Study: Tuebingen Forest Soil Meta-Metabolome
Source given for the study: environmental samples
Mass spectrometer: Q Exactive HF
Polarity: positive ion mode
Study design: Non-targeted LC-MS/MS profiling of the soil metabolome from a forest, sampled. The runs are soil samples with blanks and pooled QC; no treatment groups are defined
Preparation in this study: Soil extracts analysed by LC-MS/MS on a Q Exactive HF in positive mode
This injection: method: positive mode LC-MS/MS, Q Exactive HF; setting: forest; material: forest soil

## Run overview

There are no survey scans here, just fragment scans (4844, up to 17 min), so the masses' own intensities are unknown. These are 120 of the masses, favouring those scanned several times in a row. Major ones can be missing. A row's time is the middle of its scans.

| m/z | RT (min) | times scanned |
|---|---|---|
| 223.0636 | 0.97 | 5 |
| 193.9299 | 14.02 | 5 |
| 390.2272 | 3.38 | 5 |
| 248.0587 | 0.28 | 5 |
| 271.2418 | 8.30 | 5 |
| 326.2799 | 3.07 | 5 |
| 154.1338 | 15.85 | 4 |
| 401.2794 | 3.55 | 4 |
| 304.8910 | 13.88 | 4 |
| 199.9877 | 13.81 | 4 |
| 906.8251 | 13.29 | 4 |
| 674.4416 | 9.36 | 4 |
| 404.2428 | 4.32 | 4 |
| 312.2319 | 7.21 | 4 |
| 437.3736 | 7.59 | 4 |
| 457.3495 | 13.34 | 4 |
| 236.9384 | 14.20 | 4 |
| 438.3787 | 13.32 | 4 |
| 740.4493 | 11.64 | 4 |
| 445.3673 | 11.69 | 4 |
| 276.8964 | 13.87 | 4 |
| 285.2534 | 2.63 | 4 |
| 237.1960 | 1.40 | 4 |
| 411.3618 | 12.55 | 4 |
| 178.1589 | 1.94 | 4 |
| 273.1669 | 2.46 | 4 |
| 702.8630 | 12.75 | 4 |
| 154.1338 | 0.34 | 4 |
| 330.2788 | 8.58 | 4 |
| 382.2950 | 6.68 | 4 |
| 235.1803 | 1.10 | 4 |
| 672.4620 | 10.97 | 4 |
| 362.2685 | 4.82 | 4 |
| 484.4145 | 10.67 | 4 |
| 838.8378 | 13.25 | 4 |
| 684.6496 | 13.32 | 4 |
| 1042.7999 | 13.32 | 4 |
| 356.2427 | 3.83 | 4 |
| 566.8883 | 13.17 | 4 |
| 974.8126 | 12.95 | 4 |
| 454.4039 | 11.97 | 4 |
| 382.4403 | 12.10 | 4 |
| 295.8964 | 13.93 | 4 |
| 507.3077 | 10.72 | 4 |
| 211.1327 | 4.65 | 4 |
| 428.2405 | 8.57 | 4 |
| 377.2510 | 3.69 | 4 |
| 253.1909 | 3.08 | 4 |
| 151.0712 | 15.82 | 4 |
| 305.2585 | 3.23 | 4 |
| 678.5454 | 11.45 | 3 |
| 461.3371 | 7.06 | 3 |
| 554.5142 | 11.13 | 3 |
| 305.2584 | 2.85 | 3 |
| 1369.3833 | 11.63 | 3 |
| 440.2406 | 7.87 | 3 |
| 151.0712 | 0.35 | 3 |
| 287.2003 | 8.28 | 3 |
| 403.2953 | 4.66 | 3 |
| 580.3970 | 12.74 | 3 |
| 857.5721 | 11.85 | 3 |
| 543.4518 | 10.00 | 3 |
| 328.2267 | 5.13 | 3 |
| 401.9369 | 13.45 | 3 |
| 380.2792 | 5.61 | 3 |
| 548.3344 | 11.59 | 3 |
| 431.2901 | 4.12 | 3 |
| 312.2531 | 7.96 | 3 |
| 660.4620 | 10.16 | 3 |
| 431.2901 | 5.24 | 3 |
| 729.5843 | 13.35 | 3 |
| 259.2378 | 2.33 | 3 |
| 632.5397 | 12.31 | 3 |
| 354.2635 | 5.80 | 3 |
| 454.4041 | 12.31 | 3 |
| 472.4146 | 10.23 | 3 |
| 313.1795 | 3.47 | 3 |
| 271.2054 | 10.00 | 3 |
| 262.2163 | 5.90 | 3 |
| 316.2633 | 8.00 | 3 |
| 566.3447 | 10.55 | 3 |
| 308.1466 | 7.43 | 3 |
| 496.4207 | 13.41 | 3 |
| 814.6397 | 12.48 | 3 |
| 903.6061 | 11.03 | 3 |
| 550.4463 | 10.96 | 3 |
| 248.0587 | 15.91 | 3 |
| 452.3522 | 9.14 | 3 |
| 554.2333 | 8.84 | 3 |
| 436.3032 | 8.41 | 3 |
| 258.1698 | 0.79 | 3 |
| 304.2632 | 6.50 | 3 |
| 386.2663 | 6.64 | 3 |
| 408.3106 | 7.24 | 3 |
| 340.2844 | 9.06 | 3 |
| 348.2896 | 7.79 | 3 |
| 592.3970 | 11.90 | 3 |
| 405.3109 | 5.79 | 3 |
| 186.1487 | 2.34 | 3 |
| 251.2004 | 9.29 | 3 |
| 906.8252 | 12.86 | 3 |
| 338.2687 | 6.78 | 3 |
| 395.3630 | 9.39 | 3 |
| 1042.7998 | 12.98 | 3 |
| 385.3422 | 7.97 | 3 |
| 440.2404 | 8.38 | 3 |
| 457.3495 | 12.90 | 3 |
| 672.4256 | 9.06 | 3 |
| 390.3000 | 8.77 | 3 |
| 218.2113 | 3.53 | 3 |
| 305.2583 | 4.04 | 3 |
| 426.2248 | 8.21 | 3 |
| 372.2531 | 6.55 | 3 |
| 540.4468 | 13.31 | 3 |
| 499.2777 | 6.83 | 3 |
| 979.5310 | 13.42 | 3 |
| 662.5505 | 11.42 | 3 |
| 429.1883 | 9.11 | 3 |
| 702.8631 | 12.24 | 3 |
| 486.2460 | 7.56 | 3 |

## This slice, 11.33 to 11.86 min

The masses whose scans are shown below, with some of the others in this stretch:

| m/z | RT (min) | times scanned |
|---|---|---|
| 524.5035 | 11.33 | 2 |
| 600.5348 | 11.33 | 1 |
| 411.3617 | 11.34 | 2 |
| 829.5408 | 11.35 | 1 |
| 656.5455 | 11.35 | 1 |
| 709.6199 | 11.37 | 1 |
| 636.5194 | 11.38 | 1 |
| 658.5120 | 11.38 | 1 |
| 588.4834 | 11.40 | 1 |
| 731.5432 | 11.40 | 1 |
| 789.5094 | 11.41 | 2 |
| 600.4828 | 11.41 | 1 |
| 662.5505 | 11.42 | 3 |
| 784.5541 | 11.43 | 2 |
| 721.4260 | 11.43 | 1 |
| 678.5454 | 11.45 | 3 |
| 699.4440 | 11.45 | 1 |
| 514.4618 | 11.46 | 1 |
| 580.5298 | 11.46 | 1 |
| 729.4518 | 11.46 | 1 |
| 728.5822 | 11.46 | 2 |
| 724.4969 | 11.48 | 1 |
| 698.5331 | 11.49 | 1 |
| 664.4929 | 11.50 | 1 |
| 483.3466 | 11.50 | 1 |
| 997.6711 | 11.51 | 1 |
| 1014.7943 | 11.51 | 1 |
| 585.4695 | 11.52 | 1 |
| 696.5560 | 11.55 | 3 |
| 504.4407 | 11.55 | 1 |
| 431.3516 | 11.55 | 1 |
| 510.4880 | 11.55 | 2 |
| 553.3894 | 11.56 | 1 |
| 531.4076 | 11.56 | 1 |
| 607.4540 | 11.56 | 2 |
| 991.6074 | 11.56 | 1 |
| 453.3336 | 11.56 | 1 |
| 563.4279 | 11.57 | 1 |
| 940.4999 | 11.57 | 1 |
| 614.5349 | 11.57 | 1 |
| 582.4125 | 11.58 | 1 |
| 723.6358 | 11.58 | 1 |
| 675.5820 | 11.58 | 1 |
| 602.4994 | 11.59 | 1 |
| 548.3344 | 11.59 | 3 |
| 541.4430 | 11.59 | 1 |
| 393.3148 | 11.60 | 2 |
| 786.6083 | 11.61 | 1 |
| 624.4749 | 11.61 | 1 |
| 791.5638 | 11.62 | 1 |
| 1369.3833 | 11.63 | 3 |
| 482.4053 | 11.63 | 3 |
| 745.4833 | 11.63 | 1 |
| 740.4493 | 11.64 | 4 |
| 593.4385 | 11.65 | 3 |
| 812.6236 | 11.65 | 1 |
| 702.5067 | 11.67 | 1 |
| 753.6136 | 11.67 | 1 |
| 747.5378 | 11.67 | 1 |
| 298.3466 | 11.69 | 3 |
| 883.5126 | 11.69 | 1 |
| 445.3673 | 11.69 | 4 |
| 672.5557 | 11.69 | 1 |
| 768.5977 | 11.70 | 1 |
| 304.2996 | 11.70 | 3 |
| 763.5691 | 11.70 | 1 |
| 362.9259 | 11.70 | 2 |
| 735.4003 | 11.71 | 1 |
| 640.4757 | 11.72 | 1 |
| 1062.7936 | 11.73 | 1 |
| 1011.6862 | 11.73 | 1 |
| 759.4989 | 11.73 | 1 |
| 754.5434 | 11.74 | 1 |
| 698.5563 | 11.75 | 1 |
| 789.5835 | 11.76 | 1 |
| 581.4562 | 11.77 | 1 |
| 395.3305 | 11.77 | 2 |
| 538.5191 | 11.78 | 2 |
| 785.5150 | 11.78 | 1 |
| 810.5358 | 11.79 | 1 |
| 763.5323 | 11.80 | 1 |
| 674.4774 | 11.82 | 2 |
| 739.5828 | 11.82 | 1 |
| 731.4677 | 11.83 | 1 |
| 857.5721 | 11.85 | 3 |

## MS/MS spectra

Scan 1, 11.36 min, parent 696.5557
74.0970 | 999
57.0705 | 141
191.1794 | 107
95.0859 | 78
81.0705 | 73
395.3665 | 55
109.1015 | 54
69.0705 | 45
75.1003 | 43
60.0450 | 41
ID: Low-mass fragments fit 109.1015 C8H13+, 95.0859 C7H11+.

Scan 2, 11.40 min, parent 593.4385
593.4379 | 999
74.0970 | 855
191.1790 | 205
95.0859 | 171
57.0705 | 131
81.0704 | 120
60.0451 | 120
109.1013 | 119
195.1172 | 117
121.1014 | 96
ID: Low-mass fragments fit 109.1013 C8H13+, 95.0859 C7H11+.

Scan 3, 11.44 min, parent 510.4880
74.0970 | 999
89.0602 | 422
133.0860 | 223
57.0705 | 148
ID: Ion formula probably C32H64NO3+. (p = 0.63).
Peaks: m/z 57.0705 C4H9+

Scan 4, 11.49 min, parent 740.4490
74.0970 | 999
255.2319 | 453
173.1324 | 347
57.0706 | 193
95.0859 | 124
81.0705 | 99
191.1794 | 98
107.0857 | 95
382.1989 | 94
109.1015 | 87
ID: Low-mass fragments fit 109.1015 C8H13+, 107.0857 C8H11+, 95.0859 C7H11+.

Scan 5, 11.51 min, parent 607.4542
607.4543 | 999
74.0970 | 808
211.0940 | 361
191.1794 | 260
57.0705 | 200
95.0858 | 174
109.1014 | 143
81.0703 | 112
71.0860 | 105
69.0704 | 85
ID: Low-mass fragments fit 109.1014 C8H13+, 95.0858 C7H11+, 81.0703 C6H9+.

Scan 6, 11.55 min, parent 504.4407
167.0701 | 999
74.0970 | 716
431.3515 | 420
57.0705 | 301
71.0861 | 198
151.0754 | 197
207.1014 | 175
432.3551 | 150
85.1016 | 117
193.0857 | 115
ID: Ion formula probably C32H58NO3+. (p = 0.81).
Peaks: m/z 57.0705 C4H9+; m/z 71.0861 C5H11+; m/z 74.0970 C4H12N+; m/z 85.1016 C6H13+; m/z 151.0754 C9H11O2+; m/z 167.0701 C9H11O3+; m/z 193.0857 C11H13O3+; m/z 207.1014 C12H15O3+; m/z 431.3515 C28H47O3+

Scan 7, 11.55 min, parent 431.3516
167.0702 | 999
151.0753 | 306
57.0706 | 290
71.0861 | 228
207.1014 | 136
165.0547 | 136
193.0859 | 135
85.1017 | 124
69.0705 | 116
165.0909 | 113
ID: Ion C28H47O3+, likely [M+H]+ of C28H46O3; structure open. (p = 0.75).
Possible structures for C28H46O3 [M+H]+ (probability): CC(=CCC1=C(O)C(C)=C(C)C(=O)C1=O)CCCC(C)CCCC(C)CCCC(C)C, p=0.25; CC1=C(C)C2=C(CCC(C)(CCCC(C)CCCC(C)CCCC(C)C)O2)C(=O)C1=O, p=0.19; 2-hexadecyl-2,7,8-trimethyl-3,4-dihydrochromene-5,6-dione, CCCCCCCCCCCCCCCCC1(C)CCC2=C(O1)C(C)=C(C)C(=O)C2=O, p=0.03; not listed, p=0.53
Peaks: m/z 57.0706 C4H9+; m/z 69.0705 C5H9+; m/z 71.0861 C5H11+; m/z 85.1017 C6H13+; m/z 151.0753 C9H11O2+; m/z 165.0547 C9H9O3+; m/z 165.0909 C10H13O2+; m/z 167.0702 C9H11O3+; m/z 193.0859 C11H13O3+; m/z 207.1014 C12H15O3+

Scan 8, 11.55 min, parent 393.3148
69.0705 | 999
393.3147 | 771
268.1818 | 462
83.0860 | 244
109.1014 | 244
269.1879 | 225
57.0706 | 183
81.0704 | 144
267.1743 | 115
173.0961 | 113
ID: Tentatively Ergosta-4,6,8(14),22-tetraen-3-one, CC(C)C(C)C=CC(C)C1CCC2=C3C=CC4=CC(=O)CCC4(C)C3CCC21C (C28H40O, [M+H]+). (p = 0.64).
Possible structures for C28H40O [M+H]+ (probability): Ergosta-4,6,8(14),22-tetraen-3-one, CC(C)C(C)C=CC(C)C1CCC2=C3C=CC4=CC(=O)CCC4(C)C3CCC21C, p=0.64; not listed, p=0.36
Peaks: m/z 57.0706 C4H9+; m/z 69.0705 C5H9+; m/z 81.0704 C6H9+; m/z 83.0860 C6H11+; m/z 109.1014 C8H13+; m/z 173.0961 C12H13O+; m/z 267.1743 C19H23O+; m/z 268.1818 C19H24O+•; m/z 393.3147 precursor

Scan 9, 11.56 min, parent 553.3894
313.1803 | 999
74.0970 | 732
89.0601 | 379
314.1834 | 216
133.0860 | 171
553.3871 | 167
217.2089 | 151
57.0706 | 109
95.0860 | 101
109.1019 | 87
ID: Likely CCCCCCCCCCCCOC(=O)CCSCCC(=O)OCCCCCCC(O)CCCCC or a close isomer (C30H58O5S, [M+Na]+). (p = 0.81). Likely class: Carboxylic acids and derivatives. This ion alone may not settle the call.
Peaks: m/z 57.0706 C4H9+; m/z 95.0860 C7H11+; m/z 109.1019 C8H13+; m/z 313.1803 C15H30NaO3S+; m/z 553.3871 precursor

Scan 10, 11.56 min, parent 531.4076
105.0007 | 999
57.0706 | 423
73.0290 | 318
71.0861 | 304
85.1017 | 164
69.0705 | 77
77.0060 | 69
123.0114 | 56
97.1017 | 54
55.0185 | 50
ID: Comes out with scan 9, and together they fit one molecule, C30H58O5S, as [M+Na]+ there and [M+H]+ here. Likely CCCCCCCCCCCCOC(=O)CCSCCC(=O)OCCCCCCC(O)CCCCC or a close isomer (C30H58O5S, [M+H]+). (p = 0.86).
Peaks: m/z 55.0185 C3H3O+; m/z 57.0706 C4H9+; m/z 69.0705 C5H9+; m/z 71.0861 C5H11+; m/z 73.0290 C3H5O2+; m/z 77.0060 C2H5OS+; m/z 85.1017 C6H13+; m/z 97.1017 C7H13+; m/z 105.0007 C3H5O2S+; m/z 123.0114 C3H7O3S+

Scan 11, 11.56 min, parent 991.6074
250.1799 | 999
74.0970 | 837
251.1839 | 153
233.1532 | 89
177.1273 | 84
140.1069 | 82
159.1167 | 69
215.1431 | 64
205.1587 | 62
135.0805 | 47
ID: Low-mass fragments fit 140.1069 C8H14NO+.

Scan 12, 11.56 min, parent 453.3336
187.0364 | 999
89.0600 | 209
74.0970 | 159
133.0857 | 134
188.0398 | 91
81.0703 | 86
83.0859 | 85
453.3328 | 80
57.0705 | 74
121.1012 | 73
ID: Appears at about the same time as scan 7, and together they fit one molecule, C28H46O3, as [M+H]+ there and [M+Na]+ here. That would make the ion C28H46NaO3+.
Peaks: m/z 57.0705 C4H9+; m/z 81.0703 C6H9+; m/z 83.0859 C6H11+; m/z 187.0364 C9H8NaO3+; m/z 453.3328 precursor

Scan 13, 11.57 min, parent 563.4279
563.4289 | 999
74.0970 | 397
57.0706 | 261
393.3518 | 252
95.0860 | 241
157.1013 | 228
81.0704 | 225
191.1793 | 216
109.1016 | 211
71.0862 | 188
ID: Low-mass fragments fit 157.1013 C12H13+, 109.1016 C8H13+, 95.0860 C7H11+, 81.0704 C6H9+.

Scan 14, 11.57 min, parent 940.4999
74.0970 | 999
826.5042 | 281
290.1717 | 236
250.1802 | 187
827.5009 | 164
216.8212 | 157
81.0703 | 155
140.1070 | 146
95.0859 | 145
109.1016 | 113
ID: Low-mass fragments fit 140.1070 C8H14NO+, 109.1016 C8H13+, 95.0859 C7H11+, 81.0703 C6H9+.

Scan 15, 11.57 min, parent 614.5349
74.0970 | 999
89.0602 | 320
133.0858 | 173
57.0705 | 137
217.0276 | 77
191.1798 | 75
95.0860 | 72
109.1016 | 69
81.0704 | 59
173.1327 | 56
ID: Ion formula probably C36H72NO6+. This spectrum alone may not be enough to confirm it. (p = 0.73).
Peaks: m/z 57.0705 C4H9+; m/z 81.0704 C6H9+; m/z 95.0860 C7H11+; m/z 109.1016 C8H13+; m/z 191.1798 C14H23+

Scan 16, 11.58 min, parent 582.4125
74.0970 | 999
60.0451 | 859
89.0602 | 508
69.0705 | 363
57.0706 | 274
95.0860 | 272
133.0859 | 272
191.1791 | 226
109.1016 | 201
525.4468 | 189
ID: Low-mass fragments fit 109.1016 C8H13+, 95.0860 C7H11+, 89.0602 C4H9O2+. Often a marker: 89.0602 (polyethylene glycol unit); isomers are possible.

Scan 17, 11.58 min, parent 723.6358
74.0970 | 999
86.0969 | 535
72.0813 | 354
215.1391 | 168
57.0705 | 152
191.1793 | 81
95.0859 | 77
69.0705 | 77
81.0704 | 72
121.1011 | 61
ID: Low-mass fragments fit 95.0859 C7H11+, 86.0969 C5H12N+. Often a marker: 86.0969 (leucine or isoleucine immonium); isomers are possible.

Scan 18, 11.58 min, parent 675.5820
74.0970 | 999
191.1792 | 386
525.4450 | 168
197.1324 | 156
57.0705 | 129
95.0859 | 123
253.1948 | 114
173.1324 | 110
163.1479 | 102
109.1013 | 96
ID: Low-mass fragments fit 163.1479 C12H19+, 109.1013 C8H13+, 95.0859 C7H11+.

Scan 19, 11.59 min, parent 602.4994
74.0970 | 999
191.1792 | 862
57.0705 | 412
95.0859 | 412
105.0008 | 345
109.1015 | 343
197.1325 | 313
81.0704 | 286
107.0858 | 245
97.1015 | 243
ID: Low-mass fragments fit 109.1015 C8H13+, 107.0858 C8H11+, 97.1015 C7H13+, 95.0859 C7H11+, 81.0704 C6H9+.

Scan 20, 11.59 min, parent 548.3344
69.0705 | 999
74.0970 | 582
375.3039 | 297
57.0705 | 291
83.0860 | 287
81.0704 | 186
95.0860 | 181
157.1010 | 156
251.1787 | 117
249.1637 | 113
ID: Low-mass fragments fit 157.1010 C12H13+, 95.0860 C7H11+, 81.0704 C6H9+.

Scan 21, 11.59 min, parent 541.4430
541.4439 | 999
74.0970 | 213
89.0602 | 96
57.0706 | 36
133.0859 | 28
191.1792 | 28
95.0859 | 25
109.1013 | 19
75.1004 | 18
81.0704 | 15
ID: Ion formula probably C30H62NaO6+. This ion alone may not settle the call.

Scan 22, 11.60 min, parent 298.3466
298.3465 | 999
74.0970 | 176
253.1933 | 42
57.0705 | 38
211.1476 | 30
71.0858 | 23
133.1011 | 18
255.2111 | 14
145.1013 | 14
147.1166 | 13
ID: Composition C20H44N+; not identified further. (p = 1.00). Likely class: Organonitrogen compounds.
Peaks: m/z 57.0705 C4H9+; m/z 71.0858 C5H11+; m/z 74.0970 C4H12N+; m/z 298.3465 precursor

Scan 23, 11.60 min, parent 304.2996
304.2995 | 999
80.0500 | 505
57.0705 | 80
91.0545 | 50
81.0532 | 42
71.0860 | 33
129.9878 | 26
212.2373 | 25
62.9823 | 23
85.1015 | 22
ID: [M]+ of C21H38N: Cetylpyridinium, CCCCCCCCCCCCCCCC[n+]1ccccc1, or an isomer much like it. (p = 0.92).
Peaks: m/z 57.0705 C4H9+; m/z 71.0860 C5H11+; m/z 80.0500 C5H6N+; m/z 85.1015 C6H13+; m/z 91.0545 C7H7+; m/z 212.2373 C14H30N+; m/z 304.2995 precursor

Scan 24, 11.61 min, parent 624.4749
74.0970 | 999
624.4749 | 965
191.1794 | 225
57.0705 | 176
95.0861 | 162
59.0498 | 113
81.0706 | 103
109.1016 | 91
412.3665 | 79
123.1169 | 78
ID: Low-mass fragments fit 109.1016 C8H13+.

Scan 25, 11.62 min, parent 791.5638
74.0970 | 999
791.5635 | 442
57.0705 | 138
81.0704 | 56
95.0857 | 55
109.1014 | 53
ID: Ion formula probably C41H84KO11+. This ion alone may not settle the call. Much of the strong signal is not assigned to this ion.

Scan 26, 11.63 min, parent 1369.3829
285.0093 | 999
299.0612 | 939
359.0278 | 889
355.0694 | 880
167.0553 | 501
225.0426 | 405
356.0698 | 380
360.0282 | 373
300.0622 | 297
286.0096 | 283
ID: Likely siloxane background ion. (p = 0.95)

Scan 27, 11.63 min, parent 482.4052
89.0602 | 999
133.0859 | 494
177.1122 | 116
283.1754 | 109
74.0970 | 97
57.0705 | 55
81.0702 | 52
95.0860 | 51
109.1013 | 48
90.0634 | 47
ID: Ion C25H56NO7+, likely [M+NH4]+ of C25H52O7; structure open. (p = 0.91).
Possible structures for C25H52O7 [M+NH4]+ (probability): CCCCCCCCCCCCCOCCOCCOCCOCCOCCOCCO, p=0.21; CCCCCCCCCCCC(C)OCCOCCOCCOCCOCCOCCO (in silico), p=0.12; CC(C)CCCCCCCCCCOCCOCCOCCOCCOCCOCCO, p=0.03; not listed, p=0.64
Peaks: m/z 57.0705 C4H9+; m/z 81.0702 C6H9+; m/z 95.0860 C7H11+; m/z 109.1013 C8H13+; m/z 283.1754 C12H27O7+

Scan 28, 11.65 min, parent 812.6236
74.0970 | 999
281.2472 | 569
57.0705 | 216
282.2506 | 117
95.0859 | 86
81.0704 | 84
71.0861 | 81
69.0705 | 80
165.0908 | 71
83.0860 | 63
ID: Low-mass fragments fit 95.0859 C7H11+, 83.0860 C6H11+.

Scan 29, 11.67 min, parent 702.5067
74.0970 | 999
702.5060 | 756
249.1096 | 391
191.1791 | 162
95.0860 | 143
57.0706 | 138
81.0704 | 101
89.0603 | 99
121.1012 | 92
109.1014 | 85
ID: A weak lead: PC 30:2, C38H72NO8P, [M+H]+. This spectrum alone may not be enough to confirm it. (p = 0.58).
Peaks: m/z 57.0706 C4H9+; m/z 74.0970 C4H12N+; m/z 81.0704 C6H9+; m/z 95.0860 C7H11+; m/z 109.1014 C8H13+; m/z 191.1791 C14H23+; m/z 702.5060 precursor

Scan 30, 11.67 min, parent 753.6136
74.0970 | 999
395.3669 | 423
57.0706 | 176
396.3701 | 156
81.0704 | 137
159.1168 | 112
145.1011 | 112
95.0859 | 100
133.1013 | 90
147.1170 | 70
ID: Low-mass fragments fit 95.0859 C7H11+.

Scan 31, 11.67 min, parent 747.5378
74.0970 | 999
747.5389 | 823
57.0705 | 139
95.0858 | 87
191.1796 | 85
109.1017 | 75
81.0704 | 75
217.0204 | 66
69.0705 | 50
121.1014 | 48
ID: Low-mass fragments fit 95.0858 C7H11+, 81.0704 C6H9+.

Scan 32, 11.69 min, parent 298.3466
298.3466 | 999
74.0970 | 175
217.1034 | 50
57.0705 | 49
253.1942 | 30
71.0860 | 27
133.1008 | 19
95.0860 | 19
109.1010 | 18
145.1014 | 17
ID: Composition C20H44N+; not identified further. (p = 0.96). Likely class: Organonitrogen compounds.
Peaks: m/z 57.0705 C4H9+; m/z 71.0860 C5H11+; m/z 74.0970 C4H12N+; m/z 298.3466 precursor

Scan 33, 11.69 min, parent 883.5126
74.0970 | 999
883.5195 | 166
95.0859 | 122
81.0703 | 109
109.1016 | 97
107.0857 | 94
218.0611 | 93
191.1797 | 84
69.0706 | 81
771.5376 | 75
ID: Low-mass fragments fit 109.1016 C8H13+, 107.0857 C8H11+, 95.0859 C7H11+, 81.0703 C6H9+.

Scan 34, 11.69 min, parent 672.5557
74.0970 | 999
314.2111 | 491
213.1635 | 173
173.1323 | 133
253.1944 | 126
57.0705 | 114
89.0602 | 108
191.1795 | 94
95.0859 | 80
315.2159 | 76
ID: Low-mass fragments fit 95.0859 C7H11+, 89.0602 C4H9O2+.

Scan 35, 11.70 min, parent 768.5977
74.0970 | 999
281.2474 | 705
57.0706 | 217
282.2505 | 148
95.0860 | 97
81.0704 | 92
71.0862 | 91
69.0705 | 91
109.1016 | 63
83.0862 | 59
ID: Low-mass fragments fit 109.1016 C8H13+, 95.0860 C7H11+, 81.0704 C6H9+.

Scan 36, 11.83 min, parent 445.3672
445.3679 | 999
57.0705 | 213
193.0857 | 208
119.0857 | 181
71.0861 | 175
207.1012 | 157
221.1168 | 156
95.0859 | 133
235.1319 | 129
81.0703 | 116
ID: Ion formula probably C29H49O3+. (p = 0.81).
Peaks: m/z 57.0705 C4H9+; m/z 71.0861 C5H11+; m/z 81.0703 C6H9+; m/z 95.0859 C7H11+; m/z 119.0857 C9H11+; m/z 193.0857 C11H13O3+; m/z 207.1012 C12H15O3+; m/z 221.1168 C13H17O3+; m/z 445.3679 precursor

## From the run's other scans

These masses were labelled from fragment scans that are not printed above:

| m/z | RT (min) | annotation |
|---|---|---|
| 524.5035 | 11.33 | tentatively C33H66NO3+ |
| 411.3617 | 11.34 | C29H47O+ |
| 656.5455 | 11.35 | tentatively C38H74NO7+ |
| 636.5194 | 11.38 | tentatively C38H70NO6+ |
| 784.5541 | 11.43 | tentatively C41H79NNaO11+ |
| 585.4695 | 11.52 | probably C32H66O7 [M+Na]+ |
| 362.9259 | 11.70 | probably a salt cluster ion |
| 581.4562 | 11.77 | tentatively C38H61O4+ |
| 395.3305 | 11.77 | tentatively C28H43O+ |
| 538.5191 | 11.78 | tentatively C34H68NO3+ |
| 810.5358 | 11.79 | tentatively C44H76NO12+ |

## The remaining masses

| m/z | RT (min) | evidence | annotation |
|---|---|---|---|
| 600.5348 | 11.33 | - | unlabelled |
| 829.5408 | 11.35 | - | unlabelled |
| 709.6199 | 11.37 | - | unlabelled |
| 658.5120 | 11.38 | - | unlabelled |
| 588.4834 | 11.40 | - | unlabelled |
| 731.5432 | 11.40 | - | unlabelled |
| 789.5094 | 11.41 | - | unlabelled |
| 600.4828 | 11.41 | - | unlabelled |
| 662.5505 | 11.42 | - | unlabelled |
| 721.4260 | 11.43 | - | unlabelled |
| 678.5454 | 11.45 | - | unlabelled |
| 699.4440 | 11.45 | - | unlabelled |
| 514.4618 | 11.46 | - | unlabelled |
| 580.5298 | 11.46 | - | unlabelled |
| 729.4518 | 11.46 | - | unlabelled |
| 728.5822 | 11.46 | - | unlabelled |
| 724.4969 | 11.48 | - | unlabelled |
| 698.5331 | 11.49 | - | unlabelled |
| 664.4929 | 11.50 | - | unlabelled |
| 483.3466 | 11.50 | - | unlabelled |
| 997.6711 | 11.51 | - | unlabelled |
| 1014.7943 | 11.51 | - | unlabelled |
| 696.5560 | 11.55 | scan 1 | unlabelled |
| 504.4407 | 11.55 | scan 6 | tentatively C32H58NO3+ |
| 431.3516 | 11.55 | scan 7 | probably C28H46O3 [M+H]+ |
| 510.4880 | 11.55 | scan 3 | tentatively C32H64NO3+ |
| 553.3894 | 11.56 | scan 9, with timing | probably [M+Na]+ of the molecule that gives 531.4076 (likely CCCCCCCCCCCCOC(=O)CCSCCC(=O)OCCCCCCC(O)CCCCC or an isomer), usually a lab contaminant |
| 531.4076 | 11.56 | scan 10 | likely CCCCCCCCCCCCOC(=O)CCSCCC(=O)OCCCCCCC(O)CCCCC or an isomer, C30H58O5S [M+H]+, usually a lab contaminant |
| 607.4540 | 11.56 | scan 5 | unlabelled |
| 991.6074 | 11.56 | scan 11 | unlabelled |
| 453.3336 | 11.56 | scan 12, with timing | probably [M+Na]+ of the molecule that gives 431.3516 (C28H46O3) |
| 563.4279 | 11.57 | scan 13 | unlabelled |
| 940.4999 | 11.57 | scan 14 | unlabelled |
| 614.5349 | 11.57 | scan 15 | tentatively C36H72NO6+ |
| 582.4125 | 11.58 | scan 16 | unlabelled |
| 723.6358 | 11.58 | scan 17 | unlabelled |
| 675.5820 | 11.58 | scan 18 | unlabelled |
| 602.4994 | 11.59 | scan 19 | unlabelled |
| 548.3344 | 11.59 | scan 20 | unlabelled |
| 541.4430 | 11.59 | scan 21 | tentatively C30H62NaO6+ |
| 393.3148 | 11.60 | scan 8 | tentatively Ergosta-4,6,8(14),22-tetraen-3-one, C28H40O [M+H]+ |
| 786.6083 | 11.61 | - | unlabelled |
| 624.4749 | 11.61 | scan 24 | unlabelled |
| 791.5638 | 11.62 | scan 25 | tentatively C41H84KO11+ (the spectrum may be mixed) |
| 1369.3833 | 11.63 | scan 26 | probably a siloxane background ion |
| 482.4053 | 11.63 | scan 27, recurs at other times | probably C25H52O7 [M+NH4]+ (perhaps background, or a peak's tail) |
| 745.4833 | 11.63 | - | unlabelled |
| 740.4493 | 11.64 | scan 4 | unlabelled |
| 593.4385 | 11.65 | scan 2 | unlabelled |
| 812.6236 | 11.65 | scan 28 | unlabelled |
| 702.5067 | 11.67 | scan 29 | tentatively PC 30:2, C38H72NO8P [M+H]+ |
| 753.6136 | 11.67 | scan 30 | unlabelled |
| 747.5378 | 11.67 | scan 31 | unlabelled |
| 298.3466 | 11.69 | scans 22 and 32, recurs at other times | C20H44N+ (perhaps background, or a peak's tail) |
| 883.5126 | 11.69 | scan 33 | unlabelled |
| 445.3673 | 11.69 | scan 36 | tentatively C29H49O3+ |
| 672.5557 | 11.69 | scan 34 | unlabelled |
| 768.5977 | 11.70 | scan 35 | unlabelled |
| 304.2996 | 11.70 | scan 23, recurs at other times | Cetylpyridinium or an isomer, C21H38N [M]+, usually a lab contaminant (perhaps background, or a peak's tail) |
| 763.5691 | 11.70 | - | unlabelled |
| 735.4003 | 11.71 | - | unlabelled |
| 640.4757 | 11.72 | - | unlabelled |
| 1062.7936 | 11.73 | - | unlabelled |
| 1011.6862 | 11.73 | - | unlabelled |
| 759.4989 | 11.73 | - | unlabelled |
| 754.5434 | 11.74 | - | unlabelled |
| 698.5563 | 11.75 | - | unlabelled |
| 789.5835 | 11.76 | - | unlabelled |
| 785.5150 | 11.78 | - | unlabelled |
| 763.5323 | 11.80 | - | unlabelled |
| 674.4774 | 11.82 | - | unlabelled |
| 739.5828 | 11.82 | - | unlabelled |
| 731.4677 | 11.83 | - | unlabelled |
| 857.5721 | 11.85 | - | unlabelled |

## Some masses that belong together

- At 11.55 min, 2 masses probably come from one molecule, C28H46O3: 431.3516 [M+H]+ and 453.3336 [M+Na]+.
- At 11.56 min, 2 masses probably come from one molecule, likely CCCCCCCCCCCCOC(=O)CCSCCC(=O)OCCCCCCC(O)CCCCC or an isomer (C30H58O5S), usually a lab contaminant: 531.4076 [M+H]+ and 553.3894 [M+Na]+.